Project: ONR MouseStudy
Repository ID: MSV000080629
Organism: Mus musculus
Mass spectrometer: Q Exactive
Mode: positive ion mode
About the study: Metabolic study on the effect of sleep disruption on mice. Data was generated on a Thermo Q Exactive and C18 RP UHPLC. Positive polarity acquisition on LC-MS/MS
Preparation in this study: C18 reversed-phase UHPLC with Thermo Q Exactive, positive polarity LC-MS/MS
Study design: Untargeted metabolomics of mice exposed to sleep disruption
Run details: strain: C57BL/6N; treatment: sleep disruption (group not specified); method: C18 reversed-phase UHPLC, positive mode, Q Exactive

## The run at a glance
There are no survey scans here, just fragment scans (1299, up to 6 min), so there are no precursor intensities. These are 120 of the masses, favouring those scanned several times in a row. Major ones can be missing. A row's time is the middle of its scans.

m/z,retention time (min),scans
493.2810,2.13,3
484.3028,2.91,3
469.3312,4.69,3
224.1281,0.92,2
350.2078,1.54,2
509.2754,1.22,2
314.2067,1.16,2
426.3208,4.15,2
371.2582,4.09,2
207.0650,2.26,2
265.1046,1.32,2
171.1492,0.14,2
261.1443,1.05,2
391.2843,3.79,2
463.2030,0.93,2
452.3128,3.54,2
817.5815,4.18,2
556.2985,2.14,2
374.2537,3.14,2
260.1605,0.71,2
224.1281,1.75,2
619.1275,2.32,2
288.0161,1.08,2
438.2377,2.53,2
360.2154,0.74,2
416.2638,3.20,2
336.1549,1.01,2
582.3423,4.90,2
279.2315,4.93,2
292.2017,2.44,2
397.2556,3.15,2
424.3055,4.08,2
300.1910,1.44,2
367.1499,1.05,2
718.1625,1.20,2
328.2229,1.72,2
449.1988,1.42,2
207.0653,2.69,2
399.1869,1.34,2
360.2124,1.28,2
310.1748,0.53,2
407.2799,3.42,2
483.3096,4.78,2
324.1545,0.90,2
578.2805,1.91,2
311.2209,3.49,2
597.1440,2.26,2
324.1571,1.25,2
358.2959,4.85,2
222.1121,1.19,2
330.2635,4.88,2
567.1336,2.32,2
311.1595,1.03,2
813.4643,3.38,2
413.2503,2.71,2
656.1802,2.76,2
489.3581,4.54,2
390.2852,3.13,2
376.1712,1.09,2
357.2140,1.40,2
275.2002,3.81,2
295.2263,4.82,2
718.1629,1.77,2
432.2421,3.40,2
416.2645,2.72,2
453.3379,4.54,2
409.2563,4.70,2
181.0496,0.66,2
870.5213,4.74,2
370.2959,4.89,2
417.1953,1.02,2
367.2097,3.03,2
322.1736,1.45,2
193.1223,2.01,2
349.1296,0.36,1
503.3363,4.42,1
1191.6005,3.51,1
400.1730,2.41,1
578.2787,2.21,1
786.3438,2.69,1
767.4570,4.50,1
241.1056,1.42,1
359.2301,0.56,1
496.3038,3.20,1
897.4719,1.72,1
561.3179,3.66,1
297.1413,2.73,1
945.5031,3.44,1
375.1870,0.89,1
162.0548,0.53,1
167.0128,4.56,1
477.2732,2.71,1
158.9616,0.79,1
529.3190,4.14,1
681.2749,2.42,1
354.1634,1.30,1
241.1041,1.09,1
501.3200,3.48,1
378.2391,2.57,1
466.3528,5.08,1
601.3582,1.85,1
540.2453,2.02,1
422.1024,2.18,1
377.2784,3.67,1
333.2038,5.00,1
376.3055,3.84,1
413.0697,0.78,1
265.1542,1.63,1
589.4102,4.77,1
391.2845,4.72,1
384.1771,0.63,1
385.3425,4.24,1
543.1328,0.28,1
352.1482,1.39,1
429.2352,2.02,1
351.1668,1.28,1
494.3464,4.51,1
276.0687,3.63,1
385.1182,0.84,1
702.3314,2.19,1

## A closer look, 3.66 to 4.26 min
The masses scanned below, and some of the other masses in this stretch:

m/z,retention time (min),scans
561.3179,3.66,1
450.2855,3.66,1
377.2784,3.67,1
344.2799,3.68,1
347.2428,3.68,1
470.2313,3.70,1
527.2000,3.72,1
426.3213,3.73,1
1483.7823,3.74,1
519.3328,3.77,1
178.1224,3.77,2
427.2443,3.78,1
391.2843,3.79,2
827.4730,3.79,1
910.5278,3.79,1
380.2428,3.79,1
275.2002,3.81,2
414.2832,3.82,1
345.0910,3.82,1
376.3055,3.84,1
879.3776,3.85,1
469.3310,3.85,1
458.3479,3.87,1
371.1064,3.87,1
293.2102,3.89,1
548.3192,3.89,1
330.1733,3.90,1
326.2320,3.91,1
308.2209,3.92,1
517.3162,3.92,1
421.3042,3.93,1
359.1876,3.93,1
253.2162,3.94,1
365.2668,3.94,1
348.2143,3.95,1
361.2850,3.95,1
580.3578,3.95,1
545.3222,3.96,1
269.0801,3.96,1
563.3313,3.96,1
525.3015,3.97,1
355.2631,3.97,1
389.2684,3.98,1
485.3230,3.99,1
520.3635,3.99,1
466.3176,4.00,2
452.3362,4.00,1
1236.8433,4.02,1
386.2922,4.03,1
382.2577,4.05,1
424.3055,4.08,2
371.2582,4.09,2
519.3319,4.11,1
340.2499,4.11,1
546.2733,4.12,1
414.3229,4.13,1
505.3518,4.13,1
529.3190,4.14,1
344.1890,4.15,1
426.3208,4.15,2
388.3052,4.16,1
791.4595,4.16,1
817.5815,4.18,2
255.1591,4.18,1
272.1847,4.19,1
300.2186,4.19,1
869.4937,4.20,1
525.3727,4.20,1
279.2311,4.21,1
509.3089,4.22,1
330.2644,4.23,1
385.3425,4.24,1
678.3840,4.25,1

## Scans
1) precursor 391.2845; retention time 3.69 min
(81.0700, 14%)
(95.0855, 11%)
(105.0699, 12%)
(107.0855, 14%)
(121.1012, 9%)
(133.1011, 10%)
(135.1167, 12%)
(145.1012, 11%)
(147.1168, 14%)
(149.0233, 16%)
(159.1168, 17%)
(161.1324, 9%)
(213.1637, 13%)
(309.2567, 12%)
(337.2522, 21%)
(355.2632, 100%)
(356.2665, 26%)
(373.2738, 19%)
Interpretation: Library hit: cholic acid; C24H40O5; [M+H-H2O]+; CC(CCC(=O)O)C1CCC2C3C(O)CC4CC(O)CCC4(C)C3CC(O)C12C. Alternative with the same formula: Muricholic acid (CC(CCC(=O)O)C1CCC2C3C(O)C(O)C4CC(O)CCC4(C)C3CCC12C).
Fragment ions: 373.2738 = C24H37O3+; 355.2632 = C24H35O2+; 337.2522 = C24H33O+; 309.2567 = C23H33+; 213.1637 = C16H21+; 161.1324 = C12H17+; 159.1168 = C12H15+; 149.0233 = C8H5O3+; 147.1168 = C11H15+; 145.1012 = C11H13+; 135.1167 = C10H15+; 133.1011 = C10H13+; 121.1012 = C9H13+; 107.0855 = C8H11+; 105.0699 = C8H9+; 95.0855 = C7H11+; 81.0700 = C6H9+

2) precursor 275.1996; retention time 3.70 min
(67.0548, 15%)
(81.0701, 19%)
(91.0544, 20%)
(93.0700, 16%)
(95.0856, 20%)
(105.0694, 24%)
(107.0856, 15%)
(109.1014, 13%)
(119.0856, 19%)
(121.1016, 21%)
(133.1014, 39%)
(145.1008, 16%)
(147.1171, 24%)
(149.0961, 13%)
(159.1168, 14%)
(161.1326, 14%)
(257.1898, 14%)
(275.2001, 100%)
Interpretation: Composition C18H27O2+; not identified further.
Fragment ions: 275.2001 = precursor; 257.1898 = C18H25O+; 161.1326 = C12H17+; 159.1168 = C12H15+; 149.0961 = C10H13O+; 147.1171 = C11H15+; 145.1008 = C11H13+; 133.1014 = C10H13+; 121.1016 = C9H13+; 119.0856 = C9H11+; 109.1014 = C8H13+; 107.0856 = C8H11+; 105.0694 = C8H9+; 95.0856 = C7H11+; 93.0700 = C7H9+; 91.0544 = C7H7+; 81.0701 = C6H9+; 67.0548 = C5H7+

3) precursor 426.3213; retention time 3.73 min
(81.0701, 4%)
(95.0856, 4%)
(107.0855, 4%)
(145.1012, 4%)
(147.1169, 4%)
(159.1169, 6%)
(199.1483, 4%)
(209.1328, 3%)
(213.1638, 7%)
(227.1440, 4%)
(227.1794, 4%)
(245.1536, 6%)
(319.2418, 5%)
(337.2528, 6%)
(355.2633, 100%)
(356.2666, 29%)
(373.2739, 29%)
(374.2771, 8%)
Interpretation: Elutes with scan 1, and together they fit one molecule, C24H40O5, as [M+H-H2O]+ there and [M+NH4]+ here. C24H40O5, seen as [M+NH4]+. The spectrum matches cholic acid, CC(CCC(=O)O)C1CCC2C3C(O)CC4CC(O)CCC4(C)C3CC(O)C12C (MSI level 2).
Fragment ions: 373.2739 = C24H37O3+; 355.2633 = C24H35O2+; 337.2528 = C24H33O+; 227.1794 = C17H23+; 227.1440 = C16H19O+; 213.1638 = C16H21+; 209.1328 = C16H17+; 199.1483 = C15H19+; 159.1169 = C12H15+; 147.1169 = C11H15+; 145.1012 = C11H13+; 107.0855 = C8H11+; 95.0856 = C7H11+; 81.0701 = C6H9+

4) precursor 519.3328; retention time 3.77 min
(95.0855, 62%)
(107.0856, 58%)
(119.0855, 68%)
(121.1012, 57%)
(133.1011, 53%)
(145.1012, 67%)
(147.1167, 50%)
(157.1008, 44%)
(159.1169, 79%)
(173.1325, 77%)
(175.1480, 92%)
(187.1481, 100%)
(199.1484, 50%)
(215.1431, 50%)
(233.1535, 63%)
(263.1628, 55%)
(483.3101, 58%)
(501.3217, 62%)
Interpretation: Tentative composition C30H47O7+.
Fragment ions: 501.3217 = C30H45O6+; 483.3101 = C30H43O5+; 263.1628 = C16H23O3+; 233.1535 = C15H21O2+; 215.1431 = C15H19O+; 199.1484 = C15H19+; 187.1481 = C14H19+; 175.1480 = C13H19+; 173.1325 = C13H17+; 159.1169 = C12H15+; 157.1008 = C12H13+; 147.1167 = C11H15+; 145.1012 = C11H13+; 133.1011 = C10H13+; 121.1012 = C9H13+; 119.0855 = C9H11+; 107.0856 = C8H11+; 95.0855 = C7H11+

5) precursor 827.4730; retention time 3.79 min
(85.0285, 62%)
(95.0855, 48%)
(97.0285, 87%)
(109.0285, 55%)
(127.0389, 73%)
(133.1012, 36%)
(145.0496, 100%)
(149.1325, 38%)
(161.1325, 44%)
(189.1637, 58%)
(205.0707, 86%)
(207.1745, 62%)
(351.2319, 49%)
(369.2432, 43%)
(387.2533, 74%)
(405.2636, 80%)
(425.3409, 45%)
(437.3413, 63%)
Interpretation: Likely formula C43H70O15 ([M+H]+, ion C43H71O15+). Class: Prenol lipids.
Fragment ions: 437.3413 = C30H45O2+; 425.3409 = C29H45O2+; 405.2636 = C24H37O5+; 387.2533 = C24H35O4+; 369.2432 = C24H33O3+; 351.2319 = C24H31O2+; 207.1745 = C14H23O+; 205.0707 = C8H13O6+; 189.1637 = C14H21+; 161.1325 = C12H17+; 149.1325 = C11H17+; 145.0496 = C6H9O4+; 133.1012 = C10H13+; 127.0389 = C6H7O3+; 109.0285 = C6H5O2+; 97.0285 = C5H5O2+; 95.0855 = C7H11+; 85.0285 = C4H5O2+

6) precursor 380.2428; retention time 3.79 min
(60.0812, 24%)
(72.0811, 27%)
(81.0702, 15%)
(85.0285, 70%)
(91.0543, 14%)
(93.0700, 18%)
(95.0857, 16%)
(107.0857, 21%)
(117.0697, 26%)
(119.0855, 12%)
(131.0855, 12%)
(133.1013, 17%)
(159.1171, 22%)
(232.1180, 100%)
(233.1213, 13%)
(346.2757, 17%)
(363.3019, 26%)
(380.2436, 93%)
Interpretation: acylcarnitine; CAR 14:4;O; C21H33NO5; [M+H]+.
Fragment ions: 380.2436 = precursor; 232.1180 = C10H18NO5+; 159.1171 = C12H15+; 133.1013 = C10H13+; 131.0855 = C10H11+; 119.0855 = C9H11+; 117.0697 = C9H9+; 107.0857 = C8H11+; 95.0857 = C7H11+; 93.0700 = C7H9+; 91.0543 = C7H7+; 85.0285 = C4H5O2+; 81.0702 = C6H9+; 72.0811 = C4H10N+; 60.0812 = C3H10N+

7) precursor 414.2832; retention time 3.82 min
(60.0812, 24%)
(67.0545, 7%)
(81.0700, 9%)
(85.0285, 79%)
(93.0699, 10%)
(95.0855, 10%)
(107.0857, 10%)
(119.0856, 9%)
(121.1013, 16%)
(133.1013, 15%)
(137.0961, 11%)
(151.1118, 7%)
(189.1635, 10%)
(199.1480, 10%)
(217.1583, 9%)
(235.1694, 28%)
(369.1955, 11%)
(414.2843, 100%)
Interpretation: CAR 15:2;O2, C22H39NO6, [M+H]+; acylcarnitine by its class-specific fragments. The places of the oxygens and of any double bond are not determined.
Fragment ions: 414.2843 = precursor; 235.1694 = C15H23O2+; 217.1583 = C15H21O+; 199.1480 = C15H19+; 189.1635 = C14H21+; 151.1118 = C10H15O+; 137.0961 = C9H13O+; 133.1013 = C10H13+; 121.1013 = C9H13+; 119.0856 = C9H11+; 107.0857 = C8H11+; 95.0855 = C7H11+; 93.0699 = C7H9+; 85.0285 = C4H5O2+; 81.0700 = C6H9+; 67.0545 = C5H7+; 60.0812 = C3H10N+

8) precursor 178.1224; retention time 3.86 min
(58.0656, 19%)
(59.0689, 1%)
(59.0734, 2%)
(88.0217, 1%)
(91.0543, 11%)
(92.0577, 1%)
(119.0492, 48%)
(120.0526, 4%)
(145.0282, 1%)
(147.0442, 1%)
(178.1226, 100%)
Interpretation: Composition C11H16NO+; not identified further.
Possible structures for C11H16NO [M]+ (probability): (3-formylphenyl)methyl-trimethylazanium, C[N+](C)(C)Cc1cccc(C=O)c1 (34%); (2-formylphenyl)methyl-trimethylazanium, C[N+](C)(C)Cc1ccccc1C=O (27%); trimethyl(phenacyl)azanium, C[N+](C)(C)CC(=O)c1ccccc1 (16%); (4-formylphenyl)methyl-trimethylazanium, C[N+](C)(C)Cc1ccc(C=O)cc1 (4%); none of these (19%)
Fragment ions: 178.1226 = precursor; 119.0492 = C8H7O+; 91.0543 = C7H7+; 58.0656 = C3H8N+

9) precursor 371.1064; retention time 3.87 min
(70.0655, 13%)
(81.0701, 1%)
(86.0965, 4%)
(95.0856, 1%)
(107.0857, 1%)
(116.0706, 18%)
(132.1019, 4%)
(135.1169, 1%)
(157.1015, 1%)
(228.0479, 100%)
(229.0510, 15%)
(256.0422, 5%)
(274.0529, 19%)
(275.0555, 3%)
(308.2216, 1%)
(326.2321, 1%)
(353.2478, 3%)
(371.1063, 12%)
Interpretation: Composition C19H19N2O4S+; not identified further. Class: Carboxylic acids and derivatives.
Fragment ions: 371.1063 = precursor; 274.0529 = C14H12NO3S+; 256.0422 = C14H10NO2S+; 228.0479 = C13H10NOS+; 116.0706 = C5H10NO2+; 86.0965 = C5H12N+; 70.0655 = C4H8N+

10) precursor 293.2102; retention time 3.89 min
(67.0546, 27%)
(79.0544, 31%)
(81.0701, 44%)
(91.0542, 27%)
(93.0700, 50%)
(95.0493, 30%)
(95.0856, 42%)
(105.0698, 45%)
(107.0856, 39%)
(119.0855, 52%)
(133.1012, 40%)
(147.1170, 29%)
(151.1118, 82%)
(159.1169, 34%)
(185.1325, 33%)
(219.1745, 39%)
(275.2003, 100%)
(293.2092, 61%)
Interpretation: Composition C18H29O3+; not identified further.
Fragment ions: 293.2092 = precursor; 275.2003 = C18H27O2+; 219.1745 = C15H23O+; 159.1169 = C12H15+; 151.1118 = C10H15O+; 147.1170 = C11H15+; 133.1012 = C10H13+; 119.0855 = C9H11+; 107.0856 = C8H11+; 105.0698 = C8H9+; 95.0856 = C7H11+; 95.0493 = C6H7O+; 93.0700 = C7H9+; 91.0542 = C7H7+; 81.0701 = C6H9+; 79.0544 = C6H7+; 67.0546 = C5H7+

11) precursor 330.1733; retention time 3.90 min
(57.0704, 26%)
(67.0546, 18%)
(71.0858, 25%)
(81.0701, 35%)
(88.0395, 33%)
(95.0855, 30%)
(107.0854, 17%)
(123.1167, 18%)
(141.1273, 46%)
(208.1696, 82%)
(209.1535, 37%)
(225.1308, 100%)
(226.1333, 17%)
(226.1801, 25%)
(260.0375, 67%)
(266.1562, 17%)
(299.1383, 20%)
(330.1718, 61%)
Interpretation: Composition C16H28NO4S+; not identified further.
Fragment ions: 330.1718 = precursor; 266.1562 = C15H24NOS+; 226.1801 = C13H24NO2+; 225.1308 = C13H21OS+; 209.1535 = C13H21O2+; 208.1696 = C13H22NO+; 141.1273 = C9H17O+; 123.1167 = C9H15+; 107.0854 = C8H11+; 95.0855 = C7H11+; 88.0395 = C3H6NO2+; 81.0701 = C6H9+; 71.0858 = C5H11+; 67.0546 = C5H7+; 57.0704 = C4H9+

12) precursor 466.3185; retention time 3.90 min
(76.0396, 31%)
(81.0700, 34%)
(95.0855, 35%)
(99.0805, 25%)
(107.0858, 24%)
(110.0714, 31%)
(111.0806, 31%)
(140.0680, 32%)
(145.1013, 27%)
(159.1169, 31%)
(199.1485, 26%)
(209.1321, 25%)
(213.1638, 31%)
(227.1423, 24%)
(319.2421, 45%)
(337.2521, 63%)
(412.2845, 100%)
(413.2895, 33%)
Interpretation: Level 3: C26H43NO6 | [M+H]+ | glycocholic acid or isomer | CC(CCC(O)=NCC(=O)O)C1CCC2C3C(O)CC4CC(O)CCC4(C)C3CC(O)C12C.
Fragment ions: 412.2845 = C26H38NO3+; 337.2521 = C24H33O+; 319.2421 = C24H31+; 227.1423 = C16H19O+; 213.1638 = C16H21+; 209.1321 = C16H17+; 199.1485 = C15H19+; 159.1169 = C12H15+; 145.1013 = C11H13+; 107.0858 = C8H11+; 95.0855 = C7H11+; 81.0700 = C6H9+; 76.0396 = C2H6NO2+

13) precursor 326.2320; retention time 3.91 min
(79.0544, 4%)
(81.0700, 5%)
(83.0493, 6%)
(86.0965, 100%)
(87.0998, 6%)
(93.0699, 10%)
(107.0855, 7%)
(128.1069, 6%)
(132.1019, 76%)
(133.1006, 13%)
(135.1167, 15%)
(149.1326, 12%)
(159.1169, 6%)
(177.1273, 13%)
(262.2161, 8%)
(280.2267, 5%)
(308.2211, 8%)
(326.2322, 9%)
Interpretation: Likely formula C18H31NO4 ([M+H]+, ion C18H32NO4+).
Possible structures for C18H31NO4 [M+H]+ (probability): N-<9,10-dihydrojasmonoyl>-(S)-isoleucine, CCCCCC1C(=O)CCC1CC(=O)NC(C(=O)O)C(C)CC (21%); none of these (79%)
Fragment ions: 326.2322 = precursor; 308.2211 = C18H30NO3+; 280.2267 = C17H30NO2+; 262.2161 = C17H28NO+; 177.1273 = C12H17O+; 159.1169 = C12H15+; 149.1326 = C11H17+; 135.1167 = C10H15+; 133.1006 = C10H13+; 132.1019 = C6H14NO2+; 128.1069 = C7H14NO+; 107.0855 = C8H11+; 93.0699 = C7H9+; 86.0965 = C5H12N+; 83.0493 = C5H7O+; 81.0700 = C6H9+; 79.0544 = C6H7+

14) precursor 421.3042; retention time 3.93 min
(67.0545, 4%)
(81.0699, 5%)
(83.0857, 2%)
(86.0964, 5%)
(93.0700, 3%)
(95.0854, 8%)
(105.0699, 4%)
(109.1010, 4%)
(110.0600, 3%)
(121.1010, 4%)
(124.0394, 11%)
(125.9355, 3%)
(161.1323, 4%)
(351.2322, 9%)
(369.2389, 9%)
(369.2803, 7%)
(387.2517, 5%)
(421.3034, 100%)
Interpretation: Likely formula C22H42N2O4 ([M+Na]+, ion C22H42N2NaO4+). This ion alone may not settle the call.
Fragment ions: 421.3034 = precursor; 161.1323 = C12H17+; 124.0394 = C6H6NO2+; 121.1010 = C9H13+; 110.0600 = C6H8NO+; 109.1010 = C8H13+; 105.0699 = C8H9+; 95.0854 = C7H11+; 93.0700 = C7H9+; 86.0964 = C5H12N+; 83.0857 = C6H11+; 81.0699 = C6H9+; 67.0545 = C5H7+

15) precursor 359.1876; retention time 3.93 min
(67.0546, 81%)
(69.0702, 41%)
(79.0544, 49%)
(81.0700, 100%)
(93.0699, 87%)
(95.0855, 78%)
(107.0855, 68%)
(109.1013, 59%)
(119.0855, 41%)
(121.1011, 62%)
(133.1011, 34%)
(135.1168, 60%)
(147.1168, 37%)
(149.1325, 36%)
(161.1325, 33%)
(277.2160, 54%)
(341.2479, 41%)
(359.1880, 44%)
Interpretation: By mass alone: 161.1325 C12H17+, 149.1325 C11H17+, 147.1168 C11H15+, 135.1168 C10H15+, 133.1011 C10H13+, 121.1011 C9H13+, 119.0855 C9H11+, 109.1013 C8H13+, 107.0855 C8H11+, 95.0855 C7H11+, 93.0699 C7H9+, 81.0700 C6H9+, 79.0544 C6H7+, 69.0702 C5H9+, 67.0546 C5H7+. Candidate ion formulas, none certain: C18H31O5S+ 0.10.

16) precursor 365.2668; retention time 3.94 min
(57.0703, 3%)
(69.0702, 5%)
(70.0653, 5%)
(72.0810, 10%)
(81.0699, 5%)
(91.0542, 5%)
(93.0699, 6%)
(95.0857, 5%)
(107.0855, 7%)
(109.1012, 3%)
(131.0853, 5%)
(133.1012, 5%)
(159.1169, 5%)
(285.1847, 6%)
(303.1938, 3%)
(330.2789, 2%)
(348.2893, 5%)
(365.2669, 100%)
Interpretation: By mass alone: 159.1169 C12H15+, 133.1012 C10H13+, 131.0853 C10H11+, 109.1012 C8H13+, 107.0855 C8H11+, 95.0857 C7H11+, 93.0699 C7H9+, 91.0542 C7H7+, 81.0699 C6H9+, 72.0810 C4H10N+, 70.0653 C4H8N+, 69.0702 C5H9+, 57.0703 C4H9+. Often a marker: 91.0542 (benzyl or tropylium), 70.0653 (proline immonium); isomers are possible.

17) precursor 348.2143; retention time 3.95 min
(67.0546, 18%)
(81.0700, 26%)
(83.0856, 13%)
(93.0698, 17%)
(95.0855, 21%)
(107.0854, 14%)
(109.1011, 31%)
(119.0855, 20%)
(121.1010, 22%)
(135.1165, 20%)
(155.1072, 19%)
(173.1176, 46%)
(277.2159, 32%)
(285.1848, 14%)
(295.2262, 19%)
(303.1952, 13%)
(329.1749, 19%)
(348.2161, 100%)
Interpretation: Appears at about the same time as scan 13, and together they fit one molecule, C18H31NO4, as [M+H]+ there and [M+Na]+ here. Going by this scan only: By mass alone: 173.1176 C9H17O3+, 155.1072 C9H15O2+, 135.1165 C10H15+, 121.1010 C9H13+, 119.0855 C9H11+, 109.1011 C8H13+, 107.0854 C8H11+, 95.0855 C7H11+, 93.0698 C7H9+, 83.0856 C6H11+, 81.0700 C6H9+, 67.0546 C5H7+. Candidate ion formulas, none certain: C18H31NNaO4+ 0.09.

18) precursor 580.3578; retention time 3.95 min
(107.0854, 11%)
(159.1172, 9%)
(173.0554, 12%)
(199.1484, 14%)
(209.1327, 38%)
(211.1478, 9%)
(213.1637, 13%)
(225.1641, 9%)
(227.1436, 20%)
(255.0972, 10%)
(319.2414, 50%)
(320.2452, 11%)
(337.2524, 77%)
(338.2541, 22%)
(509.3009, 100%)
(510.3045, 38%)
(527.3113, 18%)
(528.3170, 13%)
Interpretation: Level 3: related to the [M+H]+ ion of Citrulline-CA, CC(CCC(=O)NC(CCCNC(N)=O)C(=O)O)C1CCC2C3C(O)CC4CC(O)CCC4(C)C3CC(O)C12C, with +O -H2 (+13.9793 Da). 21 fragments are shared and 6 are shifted. Formula C30H49N3O8, [M+H]+. The scaffold is a hypothesis.
Fragment ions: 528.3170 = C30H44N2O6+•; 527.3113 = C30H43N2O6+; 509.3009 = C30H41N2O5+; 337.2524 = C24H33O+; 255.0972 = C11H15N2O5+; 227.1436 = C16H19O+; 225.1641 = C17H21+; 213.1637 = C16H21+; 211.1478 = C16H19+; 209.1327 = C16H17+; 199.1484 = C15H19+; 173.0554 = C6H9N2O4+; 159.1172 = C12H15+

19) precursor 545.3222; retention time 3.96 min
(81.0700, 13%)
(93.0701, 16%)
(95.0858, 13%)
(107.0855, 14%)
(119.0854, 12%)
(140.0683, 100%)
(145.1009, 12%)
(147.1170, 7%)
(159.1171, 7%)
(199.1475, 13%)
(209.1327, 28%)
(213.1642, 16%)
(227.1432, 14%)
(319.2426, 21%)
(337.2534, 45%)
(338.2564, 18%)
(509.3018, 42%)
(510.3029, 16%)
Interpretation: Mass differences fit 2 H2O to 509.3018. By mass alone: 159.1171 C12H15+, 147.1170 C11H15+, 145.1009 C11H13+, 119.0854 C9H11+, 107.0855 C8H11+, 95.0858 C7H11+, 93.0701 C7H9+, 81.0700 C6H9+.

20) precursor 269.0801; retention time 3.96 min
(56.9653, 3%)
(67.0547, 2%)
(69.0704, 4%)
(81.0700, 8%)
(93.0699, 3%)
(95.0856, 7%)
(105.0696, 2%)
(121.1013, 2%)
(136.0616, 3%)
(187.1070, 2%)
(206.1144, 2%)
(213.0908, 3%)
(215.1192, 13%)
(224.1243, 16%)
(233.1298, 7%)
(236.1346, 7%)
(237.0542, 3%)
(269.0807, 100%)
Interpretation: Mass differences fit CH4O to 237.0542. By mass alone: 105.0696 C8H9+, 95.0856 C7H11+, 93.0699 C7H9+, 81.0700 C6H9+, 69.0704 C5H9+, 67.0547 C5H7+.

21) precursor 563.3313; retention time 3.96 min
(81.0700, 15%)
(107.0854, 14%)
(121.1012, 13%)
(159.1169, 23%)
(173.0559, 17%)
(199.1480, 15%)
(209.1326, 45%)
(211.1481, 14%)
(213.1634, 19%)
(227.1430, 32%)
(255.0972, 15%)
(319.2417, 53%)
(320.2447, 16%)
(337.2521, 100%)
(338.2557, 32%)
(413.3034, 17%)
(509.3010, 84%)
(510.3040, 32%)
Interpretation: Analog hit: Asn-aMCA | CC(CCC(=O)NC(CC(N)=O)C(=O)O)C1CCC2C3C(O)C(O)C4CC(O)CCC4(C)C3CCC12C | [M+H-H2O]+ | delta +58.0055 | +C2H2O2. 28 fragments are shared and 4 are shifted. That gives C30H47N2O8+. The link is tentative.
Fragment ions: 509.3010 = C30H41N2O5+; 337.2521 = C24H33O+; 319.2417 = C24H31+; 255.0972 = C11H15N2O5+; 227.1430 = C16H19O+; 213.1634 = C16H21+; 211.1481 = C16H19+; 209.1326 = C16H17+; 199.1480 = C15H19+; 173.0559 = C6H9N2O4+; 159.1169 = C12H15+; 121.1012 = C9H13+; 107.0854 = C8H11+

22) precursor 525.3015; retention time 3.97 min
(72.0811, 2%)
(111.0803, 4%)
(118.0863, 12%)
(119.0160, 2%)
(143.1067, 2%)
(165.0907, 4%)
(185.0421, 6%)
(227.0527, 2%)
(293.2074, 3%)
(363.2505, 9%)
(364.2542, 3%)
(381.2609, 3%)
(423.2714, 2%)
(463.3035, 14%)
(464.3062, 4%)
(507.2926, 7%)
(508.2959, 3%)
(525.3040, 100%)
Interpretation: Mass differences fit H2O to 507.2926, C6H10O5 to 363.2505. By mass alone: 118.0863 C5H12NO2+, 72.0811 C4H10N+. Candidate ion formulas, none certain: C24H49N2O6S2+ 0.09.

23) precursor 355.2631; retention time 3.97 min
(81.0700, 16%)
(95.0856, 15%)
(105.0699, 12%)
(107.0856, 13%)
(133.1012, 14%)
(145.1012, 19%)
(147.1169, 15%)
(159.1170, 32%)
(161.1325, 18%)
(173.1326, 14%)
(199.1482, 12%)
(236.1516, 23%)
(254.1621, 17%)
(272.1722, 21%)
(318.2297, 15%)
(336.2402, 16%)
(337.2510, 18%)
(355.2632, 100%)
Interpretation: Composition C24H35O2+; not identified further.
Fragment ions: 355.2632 = precursor; 337.2510 = C24H33O+; 199.1482 = C15H19+; 173.1326 = C13H17+; 161.1325 = C12H17+; 159.1170 = C12H15+; 147.1169 = C11H15+; 145.1012 = C11H13+; 133.1012 = C10H13+; 107.0856 = C8H11+; 105.0699 = C8H9+; 95.0856 = C7H11+; 81.0700 = C6H9+

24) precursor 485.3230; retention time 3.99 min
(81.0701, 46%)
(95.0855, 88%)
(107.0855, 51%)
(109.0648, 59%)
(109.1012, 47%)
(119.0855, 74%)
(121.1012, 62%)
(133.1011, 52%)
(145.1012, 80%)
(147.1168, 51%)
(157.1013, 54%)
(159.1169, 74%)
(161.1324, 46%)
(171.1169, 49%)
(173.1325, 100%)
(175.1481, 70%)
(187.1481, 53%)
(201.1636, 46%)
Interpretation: Likely formula C30H44O5 ([M+H]+, ion C30H45O5+).
Fragment ions: 201.1636 = C15H21+; 187.1481 = C14H19+; 175.1481 = C13H19+; 173.1325 = C13H17+; 171.1169 = C13H15+; 161.1324 = C12H17+; 159.1169 = C12H15+; 157.1013 = C12H13+; 147.1168 = C11H15+; 145.1012 = C11H13+; 133.1011 = C10H13+; 121.1012 = C9H13+; 119.0855 = C9H11+; 109.1012 = C8H13+; 109.0648 = C7H9O+; 107.0855 = C8H11+; 95.0855 = C7H11+; 81.0701 = C6H9+

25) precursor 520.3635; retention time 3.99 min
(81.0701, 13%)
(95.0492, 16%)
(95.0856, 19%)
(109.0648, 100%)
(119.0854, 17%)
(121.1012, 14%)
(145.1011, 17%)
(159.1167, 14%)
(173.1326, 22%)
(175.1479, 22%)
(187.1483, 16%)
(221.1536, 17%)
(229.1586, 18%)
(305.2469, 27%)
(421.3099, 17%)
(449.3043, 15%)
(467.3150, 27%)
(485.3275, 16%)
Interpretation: Likely formula C30H46O6 ([M+NH4]+, ion C30H50NO6+).
Fragment ions: 485.3275 = C30H45O5+; 467.3150 = C30H43O4+; 449.3043 = C30H41O3+; 421.3099 = C29H41O2+; 305.2469 = C20H33O2+; 229.1586 = C16H21O+; 221.1536 = C14H21O2+; 187.1483 = C14H19+; 175.1479 = C13H19+; 173.1326 = C13H17+; 159.1167 = C12H15+; 145.1011 = C11H13+; 121.1012 = C9H13+; 119.0854 = C9H11+; 109.0648 = C7H9O+; 95.0856 = C7H11+; 95.0492 = C6H7O+; 81.0701 = C6H9+

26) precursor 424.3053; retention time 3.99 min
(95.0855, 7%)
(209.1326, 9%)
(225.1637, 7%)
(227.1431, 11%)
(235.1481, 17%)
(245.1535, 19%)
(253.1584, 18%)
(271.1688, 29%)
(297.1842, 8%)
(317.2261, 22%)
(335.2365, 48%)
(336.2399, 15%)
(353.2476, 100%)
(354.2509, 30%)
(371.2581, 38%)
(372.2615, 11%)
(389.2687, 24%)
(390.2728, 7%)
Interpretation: [M+NH4]+ of C24H38O5; best candidate, uncertain: 7-Ketodeoxycholic acid, CC(CCC(=O)O)C1CCC2C3C(=O)CC4CC(O)CCC4(C)C3CC(O)C12C.
Possible structures for C24H38O5 [M+NH4]+ (probability): 7-Ketodeoxycholic acid, CC(CCC(=O)O)C1CCC2C3C(=O)CC4CC(O)CCC4(C)C3CC(O)C12C (67%); none of these (33%)
Fragment ions: 389.2687 = C24H37O4+; 371.2581 = C24H35O3+; 353.2476 = C24H33O2+; 335.2365 = C24H31O+; 227.1431 = C16H19O+; 225.1637 = C17H21+; 209.1326 = C16H17+; 95.0855 = C7H11+

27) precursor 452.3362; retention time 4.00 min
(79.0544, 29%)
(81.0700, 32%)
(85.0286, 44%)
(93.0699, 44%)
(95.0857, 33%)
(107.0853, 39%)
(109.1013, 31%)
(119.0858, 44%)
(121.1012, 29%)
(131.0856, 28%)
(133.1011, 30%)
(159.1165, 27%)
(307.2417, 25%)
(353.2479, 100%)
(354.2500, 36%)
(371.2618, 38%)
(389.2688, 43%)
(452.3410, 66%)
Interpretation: [M+H]+ of CAR 19:3;O, C26H45NO5 (rule-based lipid annotation).
Fragment ions: 452.3410 = precursor; 389.2688 = C24H37O4+; 353.2479 = C24H33O2+; 307.2417 = C23H31+; 159.1165 = C12H15+; 133.1011 = C10H13+; 131.0856 = C10H11+; 121.1012 = C9H13+; 119.0858 = C9H11+; 109.1013 = C8H13+; 107.0853 = C8H11+; 95.0857 = C7H11+; 93.0699 = C7H9+; 85.0286 = C4H5O2+; 81.0700 = C6H9+; 79.0544 = C6H7+

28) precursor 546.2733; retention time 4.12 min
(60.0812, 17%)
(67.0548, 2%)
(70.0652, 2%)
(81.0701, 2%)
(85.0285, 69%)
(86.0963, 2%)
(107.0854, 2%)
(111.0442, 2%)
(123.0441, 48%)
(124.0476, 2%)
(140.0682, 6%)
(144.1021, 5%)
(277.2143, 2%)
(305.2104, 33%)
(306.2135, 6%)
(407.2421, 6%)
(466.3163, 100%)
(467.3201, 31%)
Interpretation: Likely formula C26H43NO9S ([M+H]+, ion C26H44NO9S+).
Possible structures for C26H43NO9S [M+H]+ (probability): C[N+](C)(C)CC(CC(=O)[O-])OC(=O)CCCCCCCCCCCCc1cc(O)cc(OS(=O)(=O)O)c1 (in silico) (22%); none of these (78%)
Fragment ions: 466.3163 = C26H44NO6+; 407.2421 = C23H35O6+; 305.2104 = C19H29O3+; 144.1021 = C7H14NO2+; 123.0441 = C7H7O2+; 85.0285 = C4H5O2+; 60.0812 = C3H10N+

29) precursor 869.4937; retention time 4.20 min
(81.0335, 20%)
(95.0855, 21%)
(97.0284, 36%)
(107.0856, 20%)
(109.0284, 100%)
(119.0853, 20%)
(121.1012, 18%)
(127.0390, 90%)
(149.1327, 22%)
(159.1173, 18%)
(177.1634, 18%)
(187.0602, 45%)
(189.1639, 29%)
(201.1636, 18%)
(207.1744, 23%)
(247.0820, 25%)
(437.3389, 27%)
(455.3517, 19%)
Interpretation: Composition C45H73O16+; not identified further.
Fragment ions: 455.3517 = C30H47O3+; 247.0820 = C10H15O7+; 207.1744 = C14H23O+; 201.1636 = C15H21+; 189.1639 = C14H21+; 187.0602 = C8H11O5+; 177.1634 = C13H21+; 159.1173 = C12H15+; 149.1327 = C11H17+; 127.0390 = C6H7O3+; 121.1012 = C9H13+; 119.0853 = C9H11+; 109.0284 = C6H5O2+; 107.0856 = C8H11+; 97.0284 = C5H5O2+; 95.0855 = C7H11+; 81.0335 = C5H5O+

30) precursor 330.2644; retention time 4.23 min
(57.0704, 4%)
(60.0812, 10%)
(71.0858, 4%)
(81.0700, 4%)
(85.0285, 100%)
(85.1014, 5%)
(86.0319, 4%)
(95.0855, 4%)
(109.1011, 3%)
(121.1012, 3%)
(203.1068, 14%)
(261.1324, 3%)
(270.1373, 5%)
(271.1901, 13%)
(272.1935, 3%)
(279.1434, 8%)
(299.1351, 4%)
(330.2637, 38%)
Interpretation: Level 3: CAR 11:0 | C18H35NO4 | [M+H]+. Branching and the place of the chain on the backbone are not determined.
Fragment ions: 330.2637 = precursor; 271.1901 = C15H27O4+; 95.0855 = C7H11+; 85.1014 = C6H13+; 85.0285 = C4H5O2+; 71.0858 = C5H11+; 60.0812 = C3H10N+

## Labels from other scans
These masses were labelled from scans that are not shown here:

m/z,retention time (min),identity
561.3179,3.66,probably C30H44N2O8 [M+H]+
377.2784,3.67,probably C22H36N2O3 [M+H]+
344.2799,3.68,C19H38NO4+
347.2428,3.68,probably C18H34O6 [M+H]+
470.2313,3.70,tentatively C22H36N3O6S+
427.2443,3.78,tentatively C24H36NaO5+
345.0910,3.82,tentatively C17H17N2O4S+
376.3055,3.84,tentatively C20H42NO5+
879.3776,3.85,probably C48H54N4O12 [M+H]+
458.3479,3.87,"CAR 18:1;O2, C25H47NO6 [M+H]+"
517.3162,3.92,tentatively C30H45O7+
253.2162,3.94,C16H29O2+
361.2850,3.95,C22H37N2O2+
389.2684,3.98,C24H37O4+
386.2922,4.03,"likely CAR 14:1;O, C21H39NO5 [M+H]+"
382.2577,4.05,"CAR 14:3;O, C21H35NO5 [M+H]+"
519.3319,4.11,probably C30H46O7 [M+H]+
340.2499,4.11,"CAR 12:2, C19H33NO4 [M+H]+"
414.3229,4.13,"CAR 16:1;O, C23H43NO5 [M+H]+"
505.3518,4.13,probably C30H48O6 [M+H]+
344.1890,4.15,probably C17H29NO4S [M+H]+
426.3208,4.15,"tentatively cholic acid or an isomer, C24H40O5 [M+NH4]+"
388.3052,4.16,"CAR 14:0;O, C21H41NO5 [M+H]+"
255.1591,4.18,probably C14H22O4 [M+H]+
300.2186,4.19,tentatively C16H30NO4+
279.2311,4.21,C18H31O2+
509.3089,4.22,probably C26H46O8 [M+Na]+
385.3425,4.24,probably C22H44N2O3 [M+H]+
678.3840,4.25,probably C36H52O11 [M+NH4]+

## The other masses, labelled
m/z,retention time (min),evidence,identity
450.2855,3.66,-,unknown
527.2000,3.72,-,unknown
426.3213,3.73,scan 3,"putatively cholic acid, C24H40O5 [M+NH4]+"
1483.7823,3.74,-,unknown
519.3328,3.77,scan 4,tentatively C30H47O7+
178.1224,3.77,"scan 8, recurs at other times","C11H16NO+ (perhaps background, or a peak's tail)"
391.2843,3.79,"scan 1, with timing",probably [M+H-H2O]+ of the molecule that gives 426.3213 (putatively cholic acid)
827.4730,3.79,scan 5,probably C43H70O15 [M+H]+
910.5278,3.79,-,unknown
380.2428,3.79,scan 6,"CAR 14:4;O, C21H33NO5 [M+H]+"
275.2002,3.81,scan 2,C18H27O2+
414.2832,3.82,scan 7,"CAR 15:2;O2, C22H39NO6 [M+H]+"
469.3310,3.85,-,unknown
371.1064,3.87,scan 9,C19H19N2O4S+
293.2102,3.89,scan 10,C18H29O3+
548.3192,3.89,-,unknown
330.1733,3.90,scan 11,C16H28NO4S+
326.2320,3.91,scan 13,probably C18H31NO4 [M+H]+
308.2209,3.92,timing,probably [M+H-H2O]+ of the molecule that gives 326.2320 (C18H31NO4)
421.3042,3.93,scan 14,probably C22H42N2O4 [M+Na]+
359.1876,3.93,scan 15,unknown
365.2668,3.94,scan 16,unknown
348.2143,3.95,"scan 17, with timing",probably [M+Na]+ of the molecule that gives 326.2320 (C18H31NO4)
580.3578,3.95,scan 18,probably C30H49N3O8 [M+H]+
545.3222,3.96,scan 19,unknown
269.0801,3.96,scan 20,unknown
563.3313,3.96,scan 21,C30H47N2O8+
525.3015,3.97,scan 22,unknown
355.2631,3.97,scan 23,C24H35O2+
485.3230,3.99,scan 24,probably C30H44O5 [M+H]+
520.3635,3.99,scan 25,probably C30H46O6 [M+NH4]+
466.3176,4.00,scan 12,"tentatively glycocholic acid or an isomer, C26H43NO6 [M+H]+"
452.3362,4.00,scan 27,"CAR 19:3;O, C26H45NO5 [M+H]+"
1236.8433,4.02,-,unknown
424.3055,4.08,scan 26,"tentatively 7-Ketodeoxycholic acid, C24H38O5 [M+NH4]+"
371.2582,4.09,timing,probably [M+H-2H2O]+ of the molecule that gives 424.3055 (tentatively 7-Ketodeoxycholic acid)
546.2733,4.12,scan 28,probably C26H43NO9S [M+H]+
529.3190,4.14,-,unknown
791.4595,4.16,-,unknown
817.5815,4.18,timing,probably [2M+H]+ of the molecule that gives 426.3208 (tentatively cholic acid or an isomer)
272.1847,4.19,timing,probably [M+NH4]+ of the molecule that gives 255.1591 (C14H22O4)
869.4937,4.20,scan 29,C45H73O16+
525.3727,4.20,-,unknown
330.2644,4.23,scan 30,"CAR 11:0, C18H35NO4 [M+H]+"

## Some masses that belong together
- At 3.73 min, 2 masses probably come from one molecule, putatively cholic acid (C24H40O5): 426.3213 [M+NH4]+ and 391.2843 [M+H-H2O]+.
- At 3.91 min, 3 masses probably come from one molecule, C18H31NO4: 326.2320 [M+H]+, 348.2143 [M+Na]+ and 308.2209 [M+H-H2O]+.
- At 4.08 min, 2 masses probably come from one molecule, tentatively 7-Ketodeoxycholic acid (C24H38O5): 424.3055 [M+NH4]+ and 371.2582 [M+H-2H2O]+.
- At 4.15 min, 2 masses probably come from one molecule, tentatively cholic acid or an isomer (C24H40O5): 426.3208 [M+NH4]+ and 817.5815 [2M+H]+.
- At 4.18 min, 2 masses probably come from one molecule, C14H22O4: 255.1591 [M+H]+ and 272.1847 [M+NH4]+.